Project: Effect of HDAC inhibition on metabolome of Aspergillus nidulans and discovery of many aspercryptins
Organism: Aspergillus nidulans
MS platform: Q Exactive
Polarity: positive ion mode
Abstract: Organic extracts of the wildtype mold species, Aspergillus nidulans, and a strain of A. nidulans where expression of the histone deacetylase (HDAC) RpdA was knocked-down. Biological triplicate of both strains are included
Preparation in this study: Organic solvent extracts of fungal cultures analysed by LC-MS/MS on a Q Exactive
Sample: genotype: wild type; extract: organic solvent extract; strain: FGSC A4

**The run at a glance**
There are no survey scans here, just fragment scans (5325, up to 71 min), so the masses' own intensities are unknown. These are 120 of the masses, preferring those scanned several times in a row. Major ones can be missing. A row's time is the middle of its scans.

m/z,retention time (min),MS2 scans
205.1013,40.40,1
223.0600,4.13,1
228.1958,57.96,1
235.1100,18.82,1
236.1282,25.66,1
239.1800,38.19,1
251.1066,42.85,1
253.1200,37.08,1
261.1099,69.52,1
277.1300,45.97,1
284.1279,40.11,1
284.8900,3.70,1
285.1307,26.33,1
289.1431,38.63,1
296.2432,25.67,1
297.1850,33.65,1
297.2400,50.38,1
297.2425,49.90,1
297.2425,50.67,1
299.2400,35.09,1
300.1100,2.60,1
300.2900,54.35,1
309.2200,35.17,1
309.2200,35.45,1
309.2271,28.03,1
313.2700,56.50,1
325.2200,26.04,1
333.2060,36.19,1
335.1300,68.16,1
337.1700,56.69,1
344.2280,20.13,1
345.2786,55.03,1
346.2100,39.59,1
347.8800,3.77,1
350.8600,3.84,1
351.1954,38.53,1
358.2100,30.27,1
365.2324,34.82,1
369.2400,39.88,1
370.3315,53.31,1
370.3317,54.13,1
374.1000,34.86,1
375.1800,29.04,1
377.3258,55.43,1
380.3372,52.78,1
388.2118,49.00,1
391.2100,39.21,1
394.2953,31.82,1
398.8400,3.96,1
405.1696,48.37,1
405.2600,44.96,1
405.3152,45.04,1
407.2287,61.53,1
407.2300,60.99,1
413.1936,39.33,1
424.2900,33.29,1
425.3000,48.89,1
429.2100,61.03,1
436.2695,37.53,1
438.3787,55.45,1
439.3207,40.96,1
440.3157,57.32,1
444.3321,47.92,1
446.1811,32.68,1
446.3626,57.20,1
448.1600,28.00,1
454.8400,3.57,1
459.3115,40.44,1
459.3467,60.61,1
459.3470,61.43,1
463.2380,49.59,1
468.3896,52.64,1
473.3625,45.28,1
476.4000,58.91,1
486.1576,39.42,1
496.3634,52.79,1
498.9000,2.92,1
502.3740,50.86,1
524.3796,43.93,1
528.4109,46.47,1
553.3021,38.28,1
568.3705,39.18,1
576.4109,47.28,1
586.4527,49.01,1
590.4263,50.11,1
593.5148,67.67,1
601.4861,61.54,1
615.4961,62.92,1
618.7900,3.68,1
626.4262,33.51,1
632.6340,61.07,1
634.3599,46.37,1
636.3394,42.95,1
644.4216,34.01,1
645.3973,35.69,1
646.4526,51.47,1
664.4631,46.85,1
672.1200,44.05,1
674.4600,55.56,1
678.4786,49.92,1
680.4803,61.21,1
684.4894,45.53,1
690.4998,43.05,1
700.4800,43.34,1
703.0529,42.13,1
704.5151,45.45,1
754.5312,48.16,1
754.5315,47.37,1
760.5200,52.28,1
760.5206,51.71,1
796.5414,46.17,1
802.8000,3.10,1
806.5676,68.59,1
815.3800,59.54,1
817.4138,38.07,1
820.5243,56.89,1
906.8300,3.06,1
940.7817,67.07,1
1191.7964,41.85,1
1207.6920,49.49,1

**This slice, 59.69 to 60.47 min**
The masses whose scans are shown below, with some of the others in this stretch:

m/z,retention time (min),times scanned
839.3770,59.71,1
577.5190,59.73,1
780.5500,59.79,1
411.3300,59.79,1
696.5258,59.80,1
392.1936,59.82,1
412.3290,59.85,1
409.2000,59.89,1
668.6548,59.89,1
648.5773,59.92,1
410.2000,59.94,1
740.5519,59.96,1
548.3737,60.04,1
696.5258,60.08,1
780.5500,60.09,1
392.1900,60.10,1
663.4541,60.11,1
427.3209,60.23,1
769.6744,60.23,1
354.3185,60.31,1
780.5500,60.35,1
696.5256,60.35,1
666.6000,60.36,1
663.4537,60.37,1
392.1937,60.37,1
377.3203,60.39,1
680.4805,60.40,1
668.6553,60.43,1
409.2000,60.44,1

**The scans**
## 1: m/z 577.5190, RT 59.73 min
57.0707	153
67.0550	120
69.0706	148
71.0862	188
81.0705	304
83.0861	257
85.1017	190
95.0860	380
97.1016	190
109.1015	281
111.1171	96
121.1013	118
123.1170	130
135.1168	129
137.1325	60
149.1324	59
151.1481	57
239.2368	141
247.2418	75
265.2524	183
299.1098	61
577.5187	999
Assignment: Best ion formula, uncertain: C37H69O4+.
Annotated peaks: 57.0707 C4H9+ | 67.0550 C5H7+ | 69.0706 C5H9+ | 71.0862 C5H11+ | 81.0705 C6H9+ | 83.0861 C6H11+ | 85.1017 C6H13+ | 95.0860 C7H11+ | 97.1016 C7H13+ | 109.1015 C8H13+ | 111.1171 C8H15+ | 121.1013 C9H13+ | 123.1170 C9H15+ | 135.1168 C10H15+ | 137.1325 C10H17+ | 149.1324 C11H17+ | 151.1481 C11H19+ | 239.2368 C16H31O+ | 247.2418 C18H31+ | 265.2524 C18H33O+ | 577.5187 C37H69O4+ (precursor)

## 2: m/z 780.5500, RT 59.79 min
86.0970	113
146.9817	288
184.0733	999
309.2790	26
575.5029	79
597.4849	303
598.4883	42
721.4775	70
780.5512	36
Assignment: Best ion formula, uncertain: C42H80NNaO8P+. Likely class: Glycerophospholipids.
Annotated peaks: 86.0970 C5H12N+ | 146.9817 C2H5NaO4P+ | 721.4775 C39H71NaO8P+ loss of C3H9N | 780.5512 C42H80NNaO8P+ (precursor)

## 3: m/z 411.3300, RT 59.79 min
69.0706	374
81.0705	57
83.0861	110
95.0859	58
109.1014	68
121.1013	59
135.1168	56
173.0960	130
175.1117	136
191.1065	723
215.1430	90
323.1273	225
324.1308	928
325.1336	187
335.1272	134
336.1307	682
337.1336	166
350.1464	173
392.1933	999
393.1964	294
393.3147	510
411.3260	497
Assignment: Fragments with one fitting formula: 135.1168 C10H15+, 121.1013 C9H13+, 109.1014 C8H13+, 95.0859 C7H11+, 83.0861 C6H11+, 81.0705 C6H9+, 69.0706 C5H9+.

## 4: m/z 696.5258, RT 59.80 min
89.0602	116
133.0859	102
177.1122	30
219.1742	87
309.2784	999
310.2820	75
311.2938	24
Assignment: Ion formula C36H74NO11+; adduct and structure open.

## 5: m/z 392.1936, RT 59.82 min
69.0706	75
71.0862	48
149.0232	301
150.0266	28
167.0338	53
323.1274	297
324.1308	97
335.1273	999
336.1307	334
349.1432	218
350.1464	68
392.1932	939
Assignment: Best ion formula, uncertain: C25H27O4+. The selected precursor is its M+1 isotope peak.

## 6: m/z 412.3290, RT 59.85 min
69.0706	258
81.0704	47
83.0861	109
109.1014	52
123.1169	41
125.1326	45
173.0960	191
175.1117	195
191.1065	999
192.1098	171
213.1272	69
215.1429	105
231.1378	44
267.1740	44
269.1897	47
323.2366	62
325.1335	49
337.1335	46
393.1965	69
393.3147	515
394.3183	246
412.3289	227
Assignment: Fragments with one fitting formula: 109.1014 C8H13+, 83.0861 C6H11+, 69.0706 C5H9+.

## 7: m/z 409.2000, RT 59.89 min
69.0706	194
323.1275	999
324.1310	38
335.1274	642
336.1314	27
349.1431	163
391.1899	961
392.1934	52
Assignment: C25H29O5+; most likely C25H28O5 as [M+H]+. No structure assigned.

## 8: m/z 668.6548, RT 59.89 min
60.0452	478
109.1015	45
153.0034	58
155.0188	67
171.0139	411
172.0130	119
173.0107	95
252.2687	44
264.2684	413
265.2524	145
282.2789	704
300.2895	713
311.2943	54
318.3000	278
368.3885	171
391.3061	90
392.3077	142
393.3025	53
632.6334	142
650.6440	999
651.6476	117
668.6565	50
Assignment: C42H86NO4+; most likely C42H85NO4 as [M+H]+. No structure assigned. Likely class: Sphingolipids.
Annotated peaks: 60.0452 C2H6NO+ | 109.1015 C8H13+ | 252.2687 C17H34N+ | 264.2684 C18H34N+ | 265.2524 C18H33O+ | 282.2789 C18H36NO+ | 300.2895 C18H38NO2+ | 311.2943 C20H39O2+ | 318.3000 C18H40NO3+ | 368.3885 C24H50NO+ | 632.6334 C42H82NO2+ loss of 2 H2O | 650.6440 C42H84NO3+ loss of H2O | 668.6565 C42H86NO4+ (precursor)

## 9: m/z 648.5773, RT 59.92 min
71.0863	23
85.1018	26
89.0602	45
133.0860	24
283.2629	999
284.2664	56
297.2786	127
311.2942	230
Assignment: Tentative formulas, best first: C37H78NO7+ 0.87. If C37H78NO7+: fragments: 311.2942 C20H39O2+, 297.2786 C19H37O2+, 283.2629 C18H35O2+.

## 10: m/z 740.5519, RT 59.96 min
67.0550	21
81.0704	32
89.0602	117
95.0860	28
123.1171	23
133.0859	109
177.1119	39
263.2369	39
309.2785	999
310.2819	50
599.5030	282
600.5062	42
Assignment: C38H78NO12+; most likely C38H74O12 as [M+NH4]+. No structure assigned.

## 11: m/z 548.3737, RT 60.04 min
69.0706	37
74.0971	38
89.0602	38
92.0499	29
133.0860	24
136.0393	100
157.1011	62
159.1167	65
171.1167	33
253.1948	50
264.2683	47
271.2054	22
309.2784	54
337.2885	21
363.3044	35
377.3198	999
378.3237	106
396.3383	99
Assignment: Fragments with one fitting formula: 159.1167 C12H15+, 157.1011 C12H13+.

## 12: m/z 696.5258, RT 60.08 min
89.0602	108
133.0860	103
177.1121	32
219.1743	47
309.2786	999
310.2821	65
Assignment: Tentatively CCCCCCCCC=CCCCCCCCC(=O)OCCOCCOCCOCCOCCOCCOCCOCCOCCO or a related isomer (C36H70O11, [M+NH4]+).
Annotated peaks: 89.0602 C4H9O2+ | 133.0860 C6H13O3+ | 219.1743 C15H23O+ | 309.2786 C20H37O2+

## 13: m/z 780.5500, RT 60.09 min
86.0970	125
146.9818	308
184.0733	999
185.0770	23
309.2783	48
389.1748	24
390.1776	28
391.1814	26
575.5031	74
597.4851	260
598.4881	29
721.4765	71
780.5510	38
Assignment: Likely the lipid PC 36:5 (C44H78NO8P, [M+H]+).
Annotated peaks: 86.0970 C5H12N+ | 184.0733 C5H15NO4P+ | 575.5031 C37H67O4+ | 597.4851 C32H70O7P+ loss of C12H9NO | 780.5510 C44H79NO8P+ (precursor)

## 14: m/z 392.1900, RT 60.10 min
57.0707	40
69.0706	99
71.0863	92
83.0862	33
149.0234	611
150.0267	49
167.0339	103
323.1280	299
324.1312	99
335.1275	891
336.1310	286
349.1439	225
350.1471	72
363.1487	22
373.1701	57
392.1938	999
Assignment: Fragments with one fitting formula: 71.0863 C5H11+, 69.0706 C5H9+.

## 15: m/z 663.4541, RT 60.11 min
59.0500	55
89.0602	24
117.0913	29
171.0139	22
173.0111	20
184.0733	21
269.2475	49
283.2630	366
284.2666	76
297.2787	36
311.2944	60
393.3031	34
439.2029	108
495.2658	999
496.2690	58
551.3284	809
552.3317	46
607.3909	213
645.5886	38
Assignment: [M+H]+ of C42H63O4P; best candidate, uncertain: Tris(2,4-di-tert-butylphenyl)phosphate, CC(C)(C)c1ccc(OP(=O)(Oc2ccc(C(C)(C)C)cc2C(C)(C)C)Oc2ccc(C(C)(C)C)cc2C(C)(C)C)c(C(C)(C)C)c1. Likely class: Organic phosphoric acids and derivatives.
Candidates for C42H63O4P [M+H]+, with the chance of each: Tris(2,4-di-tert-butylphenyl)phosphate, CC(C)(C)c1ccc(OP(=O)(Oc2ccc(C(C)(C)C)cc2C(C)(C)C)Oc2ccc(C(C)(C)C)cc2C(C)(C)C)c(C(C)(C)C)c1 56% | tris(3,5-ditert-butylphenyl) phosphate, CC(C)(C)c1cc(OP(=O)(Oc2cc(C(C)(C)C)cc(C(C)(C)C)c2)Oc2cc(C(C)(C)C)cc(C(C)(C)C)c2)cc(C(C)(C)C)c1 13% | tris(2,5-ditert-butylphenyl) phosphate, CC(C)(C)c1ccc(C(C)(C)C)c(OP(=O)(Oc2cc(C(C)(C)C)ccc2C(C)(C)C)Oc2cc(C(C)(C)C)ccc2C(C)(C)C)c1 4% | none of these 27%
Annotated peaks: 59.0500 C3H7O+ | 439.2029 C26H32O4P+ | 495.2658 C30H40O4P+ loss of C12H24 | 551.3284 C34H48O4P+ loss of C8H16 | 607.3909 C38H56O4P+ loss of C4H8

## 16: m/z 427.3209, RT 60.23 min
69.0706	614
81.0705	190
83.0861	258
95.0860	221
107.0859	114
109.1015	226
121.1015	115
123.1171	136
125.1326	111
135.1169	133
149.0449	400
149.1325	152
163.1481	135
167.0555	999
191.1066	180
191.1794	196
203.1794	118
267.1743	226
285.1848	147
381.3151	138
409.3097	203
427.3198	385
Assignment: Best ion formula, uncertain: C28H43O3+.
Annotated peaks: 69.0706 C5H9+ | 81.0705 C6H9+ | 83.0861 C6H11+ | 95.0860 C7H11+ | 107.0859 C8H11+ | 109.1015 C8H13+ | 121.1015 C9H13+ | 123.1171 C9H15+ | 125.1326 C9H17+ | 135.1169 C10H15+ | 149.1325 C11H17+ | 163.1481 C12H19+ | 191.1066 C12H15O2+ | 191.1794 C14H23+ | 203.1794 C15H23+ | 267.1743 C19H23O+ loss of C9H20O2 | 285.1848 C19H25O2+ loss of C9H18O | 381.3151 C27H41O+ loss of CH2O2 | 409.3097 C28H41O2+ loss of H2O | 427.3198 C28H43O3+ (precursor)

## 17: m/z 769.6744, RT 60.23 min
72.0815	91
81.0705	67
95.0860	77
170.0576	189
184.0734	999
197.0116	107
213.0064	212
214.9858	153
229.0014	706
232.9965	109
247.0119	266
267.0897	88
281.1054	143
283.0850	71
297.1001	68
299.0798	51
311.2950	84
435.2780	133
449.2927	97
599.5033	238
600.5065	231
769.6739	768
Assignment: Fragments with one fitting formula: 95.0860 C7H11+, 81.0705 C6H9+, 72.0815 C4H10N+.

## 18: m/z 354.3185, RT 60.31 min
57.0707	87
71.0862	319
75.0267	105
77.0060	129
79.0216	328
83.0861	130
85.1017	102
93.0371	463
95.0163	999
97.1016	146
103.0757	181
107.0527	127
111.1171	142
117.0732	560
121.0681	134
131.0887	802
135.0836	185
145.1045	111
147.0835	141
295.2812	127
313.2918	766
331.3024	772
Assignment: Fragments with one fitting formula: 111.1171 C8H15+, 103.0757 C5H11O2+, 97.1016 C7H13+, 85.1017 C6H13+, 83.0861 C6H11+, 71.0862 C5H11+.

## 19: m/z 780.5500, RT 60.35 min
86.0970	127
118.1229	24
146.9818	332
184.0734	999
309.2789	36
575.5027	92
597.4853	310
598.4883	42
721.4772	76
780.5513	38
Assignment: Best ion formula, uncertain: C42H80NNaO8P+. Likely class: Glycerophospholipids.
Annotated peaks: 86.0970 C5H12N+ | 146.9818 C2H5NaO4P+ | 575.5027 C35H68NaO4+ | 721.4772 C39H71NaO8P+ loss of C3H9N | 780.5513 C42H80NNaO8P+ (precursor)

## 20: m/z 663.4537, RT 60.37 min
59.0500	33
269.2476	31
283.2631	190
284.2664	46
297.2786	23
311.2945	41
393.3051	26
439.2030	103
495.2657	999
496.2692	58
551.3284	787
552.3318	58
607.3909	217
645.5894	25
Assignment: Likely Tris(2,4-di-tert-butylphenyl)phosphate, CC(C)(C)c1ccc(OP(=O)(Oc2ccc(C(C)(C)C)cc2C(C)(C)C)Oc2ccc(C(C)(C)C)cc2C(C)(C)C)c(C(C)(C)C)c1 or a close isomer (C42H63O4P, [M+H]+). Likely class: Organic phosphoric acids and derivatives.
Candidates for C42H63O4P [M+H]+, with the chance of each: Tris(2,4-di-tert-butylphenyl)phosphate, CC(C)(C)c1ccc(OP(=O)(Oc2ccc(C(C)(C)C)cc2C(C)(C)C)Oc2ccc(C(C)(C)C)cc2C(C)(C)C)c(C(C)(C)C)c1 39% | tris(3,5-ditert-butylphenyl) phosphate, CC(C)(C)c1cc(OP(=O)(Oc2cc(C(C)(C)C)cc(C(C)(C)C)c2)Oc2cc(C(C)(C)C)cc(C(C)(C)C)c2)cc(C(C)(C)C)c1 4% | none of these 57%
Annotated peaks: 439.2030 C26H32O4P+ | 495.2657 C30H40O4P+ loss of C12H24 | 551.3284 C34H48O4P+ loss of C8H16 | 607.3909 C38H56O4P+ loss of C4H8

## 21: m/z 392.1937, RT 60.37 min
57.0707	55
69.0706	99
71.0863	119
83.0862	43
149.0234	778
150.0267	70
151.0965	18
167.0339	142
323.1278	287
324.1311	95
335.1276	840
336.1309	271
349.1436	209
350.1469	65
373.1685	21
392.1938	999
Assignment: Fragments with one fitting formula: 83.0862 C6H11+, 71.0863 C5H11+, 69.0706 C5H9+.

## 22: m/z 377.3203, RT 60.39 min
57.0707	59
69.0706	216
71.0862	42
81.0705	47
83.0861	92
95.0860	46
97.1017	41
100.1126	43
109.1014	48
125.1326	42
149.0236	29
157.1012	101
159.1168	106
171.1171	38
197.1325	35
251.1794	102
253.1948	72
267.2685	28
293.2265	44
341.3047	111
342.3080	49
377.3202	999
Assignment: Ion formula C28H41+; adduct and structure open.
Candidates for C28H44O2 [M+H-2H2O]+, with the chance of each: 5,6-Epoxyergosterol, CC(C)C(C)C=CC(C)C1CCC2C3=CC4OC45CC(O)CCC5(C)C3CCC21C 6% | CC(C)C(C)C=CC(C)C1CCC2C3=C(CCC21C)C1(C)CCC(O)CC1=CC3O (in silico) 4% | CC(C)C(C)C=CC(C)C1CCC2C3=C(CCC21C)C1(C)CCC(O)CC1(O)C=C3 (in silico) 3% | none of these 87%
Annotated peaks: 57.0707 C4H9+ | 69.0706 C5H9+ | 71.0862 C5H11+ | 81.0705 C6H9+ | 83.0861 C6H11+ | 95.0860 C7H11+ | 97.1017 C7H13+ | 109.1014 C8H13+ | 125.1326 C9H17+ | 157.1012 C12H13+ | 159.1168 C12H15+ | 171.1171 C13H15+ | 197.1325 C15H17+ loss of C13H24 | 251.1794 C19H23+ loss of C9H18 | 293.2265 C22H29+ loss of C6H12 | 377.3202 C28H41+ (precursor)

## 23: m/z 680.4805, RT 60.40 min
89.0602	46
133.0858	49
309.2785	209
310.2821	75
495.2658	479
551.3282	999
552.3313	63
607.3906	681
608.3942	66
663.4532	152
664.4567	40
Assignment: [M+NH4]+ of C42H63O4P; best candidate, uncertain: Tris(2,4-di-tert-butylphenyl)phosphate, CC(C)(C)c1ccc(OP(=O)(Oc2ccc(C(C)(C)C)cc2C(C)(C)C)Oc2ccc(C(C)(C)C)cc2C(C)(C)C)c(C(C)(C)C)c1. Likely class: Organic phosphoric acids and derivatives.
Candidates for C42H63O4P [M+NH4]+, with the chance of each: Tris(2,4-di-tert-butylphenyl)phosphate, CC(C)(C)c1ccc(OP(=O)(Oc2ccc(C(C)(C)C)cc2C(C)(C)C)Oc2ccc(C(C)(C)C)cc2C(C)(C)C)c(C(C)(C)C)c1 51% | none of these 49%
Annotated peaks: 495.2658 C30H40O4P+ loss of C12H27N | 551.3282 C34H48O4P+ loss of C8H19N | 607.3906 C38H56O4P+ loss of C4H11N | 663.4532 C42H64O4P+ loss of NH3

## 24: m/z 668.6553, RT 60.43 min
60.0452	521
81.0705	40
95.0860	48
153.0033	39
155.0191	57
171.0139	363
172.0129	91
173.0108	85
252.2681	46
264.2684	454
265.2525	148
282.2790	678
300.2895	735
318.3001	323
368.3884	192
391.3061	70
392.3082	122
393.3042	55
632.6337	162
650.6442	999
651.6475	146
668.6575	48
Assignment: A weak lead: Cer 42:0;O3, C42H85NO4, [M+H]+.
Annotated peaks: 60.0452 C2H6NO+ | 81.0705 C6H9+ | 95.0860 C7H11+ | 264.2684 C18H34N+ | 265.2525 C18H33O+ | 282.2790 C18H36NO+ | 300.2895 C18H38NO2+ | 318.3001 C18H40NO3+ | 368.3884 C24H50NO+ | 632.6337 C42H82NO2+ loss of 2 H2O | 650.6442 C42H84NO3+ loss of H2O | 668.6575 C42H86NO4+ (precursor)

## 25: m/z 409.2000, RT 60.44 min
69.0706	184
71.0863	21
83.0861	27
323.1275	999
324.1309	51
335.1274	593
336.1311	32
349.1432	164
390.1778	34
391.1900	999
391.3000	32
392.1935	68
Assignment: C25H29O5+; most likely C25H28O5 as [M+H]+. No structure assigned.
Candidates for C25H28O5 [M+H]+, with the chance of each: C=C(C)C1COc2c(C)cc3oc4c(CCC(C)C)ccc(O)c4c(=O)c3c2C1O (in silico) 7% | Emericellin, CC(C)=CCOc1c(C)cc2oc3c(CC=C(C)C)ccc(O)c3c(=O)c2c1CO 5% | none of these 88%
Annotated peaks: 69.0706 C5H9+ | 323.1275 C20H19O4+ loss of C5H10O | 335.1274 C21H19O4+ loss of C4H10O | 349.1432 C22H21O4+ loss of C3H8O | 391.1900 C25H27O4+ loss of H2O

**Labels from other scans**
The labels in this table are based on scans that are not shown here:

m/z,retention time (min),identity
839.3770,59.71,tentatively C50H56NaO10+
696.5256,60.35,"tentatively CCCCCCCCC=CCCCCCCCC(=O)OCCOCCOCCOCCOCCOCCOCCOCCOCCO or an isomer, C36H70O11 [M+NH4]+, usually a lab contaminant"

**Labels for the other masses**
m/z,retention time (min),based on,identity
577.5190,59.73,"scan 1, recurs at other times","tentatively C37H69O4+ (perhaps background, or a peak's tail)"
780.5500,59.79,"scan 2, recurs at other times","tentatively C42H80NNaO8P+ (perhaps background, or a peak's tail)"
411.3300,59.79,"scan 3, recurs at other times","unknown (perhaps background, or a peak's tail)"
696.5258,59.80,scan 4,probably C36H74NO11+
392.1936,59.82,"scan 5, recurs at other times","perhaps an isotope peak of C25H27O4+ (perhaps background, or a peak's tail)"
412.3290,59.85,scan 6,unknown
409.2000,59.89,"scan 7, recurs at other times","probably C25H28O5 [M+H]+ (perhaps background, or a peak's tail)"
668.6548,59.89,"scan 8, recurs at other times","probably C42H85NO4 [M+H]+ (perhaps background, or a peak's tail)"
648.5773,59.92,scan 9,unknown
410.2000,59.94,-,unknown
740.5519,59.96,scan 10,probably C38H74O12 [M+NH4]+
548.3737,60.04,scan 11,unknown
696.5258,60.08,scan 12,"tentatively CCCCCCCCC=CCCCCCCCC(=O)OCCOCCOCCOCCOCCOCCOCCOCCOCCO or an isomer, C36H70O11 [M+NH4]+, usually a lab contaminant"
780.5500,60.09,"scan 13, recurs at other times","likely PC 36:5, C44H78NO8P [M+H]+ (perhaps background, or a peak's tail)"
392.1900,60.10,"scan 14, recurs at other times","unknown (perhaps background, or a peak's tail)"
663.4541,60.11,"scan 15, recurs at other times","tentatively Tris(2,4-di-tert-butylphenyl)phosphate, C42H63O4P [M+H]+, usually a lab contaminant (perhaps background, or a peak's tail)"
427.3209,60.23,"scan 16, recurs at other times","tentatively C28H43O3+ (perhaps background, or a peak's tail)"
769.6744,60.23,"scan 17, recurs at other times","unknown (perhaps background, or a peak's tail)"
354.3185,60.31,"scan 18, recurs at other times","unknown (perhaps background, or a peak's tail)"
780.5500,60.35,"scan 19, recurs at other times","tentatively C42H80NNaO8P+ (perhaps background, or a peak's tail)"
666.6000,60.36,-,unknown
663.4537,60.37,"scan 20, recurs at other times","likely Tris(2,4-di-tert-butylphenyl)phosphate or an isomer, C42H63O4P [M+H]+, usually a lab contaminant (perhaps background, or a peak's tail)"
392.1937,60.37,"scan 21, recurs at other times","unknown (perhaps background, or a peak's tail)"
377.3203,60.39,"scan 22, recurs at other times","C28H41+ (perhaps background, or a peak's tail)"
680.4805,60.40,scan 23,"tentatively Tris(2,4-di-tert-butylphenyl)phosphate, C42H63O4P [M+NH4]+, usually a lab contaminant"
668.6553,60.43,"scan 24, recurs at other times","tentatively Cer 42:0;O3, C42H85NO4 [M+H]+ (perhaps background, or a peak's tail)"
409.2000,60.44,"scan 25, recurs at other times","probably C25H28O5 [M+H]+ (perhaps background, or a peak's tail)"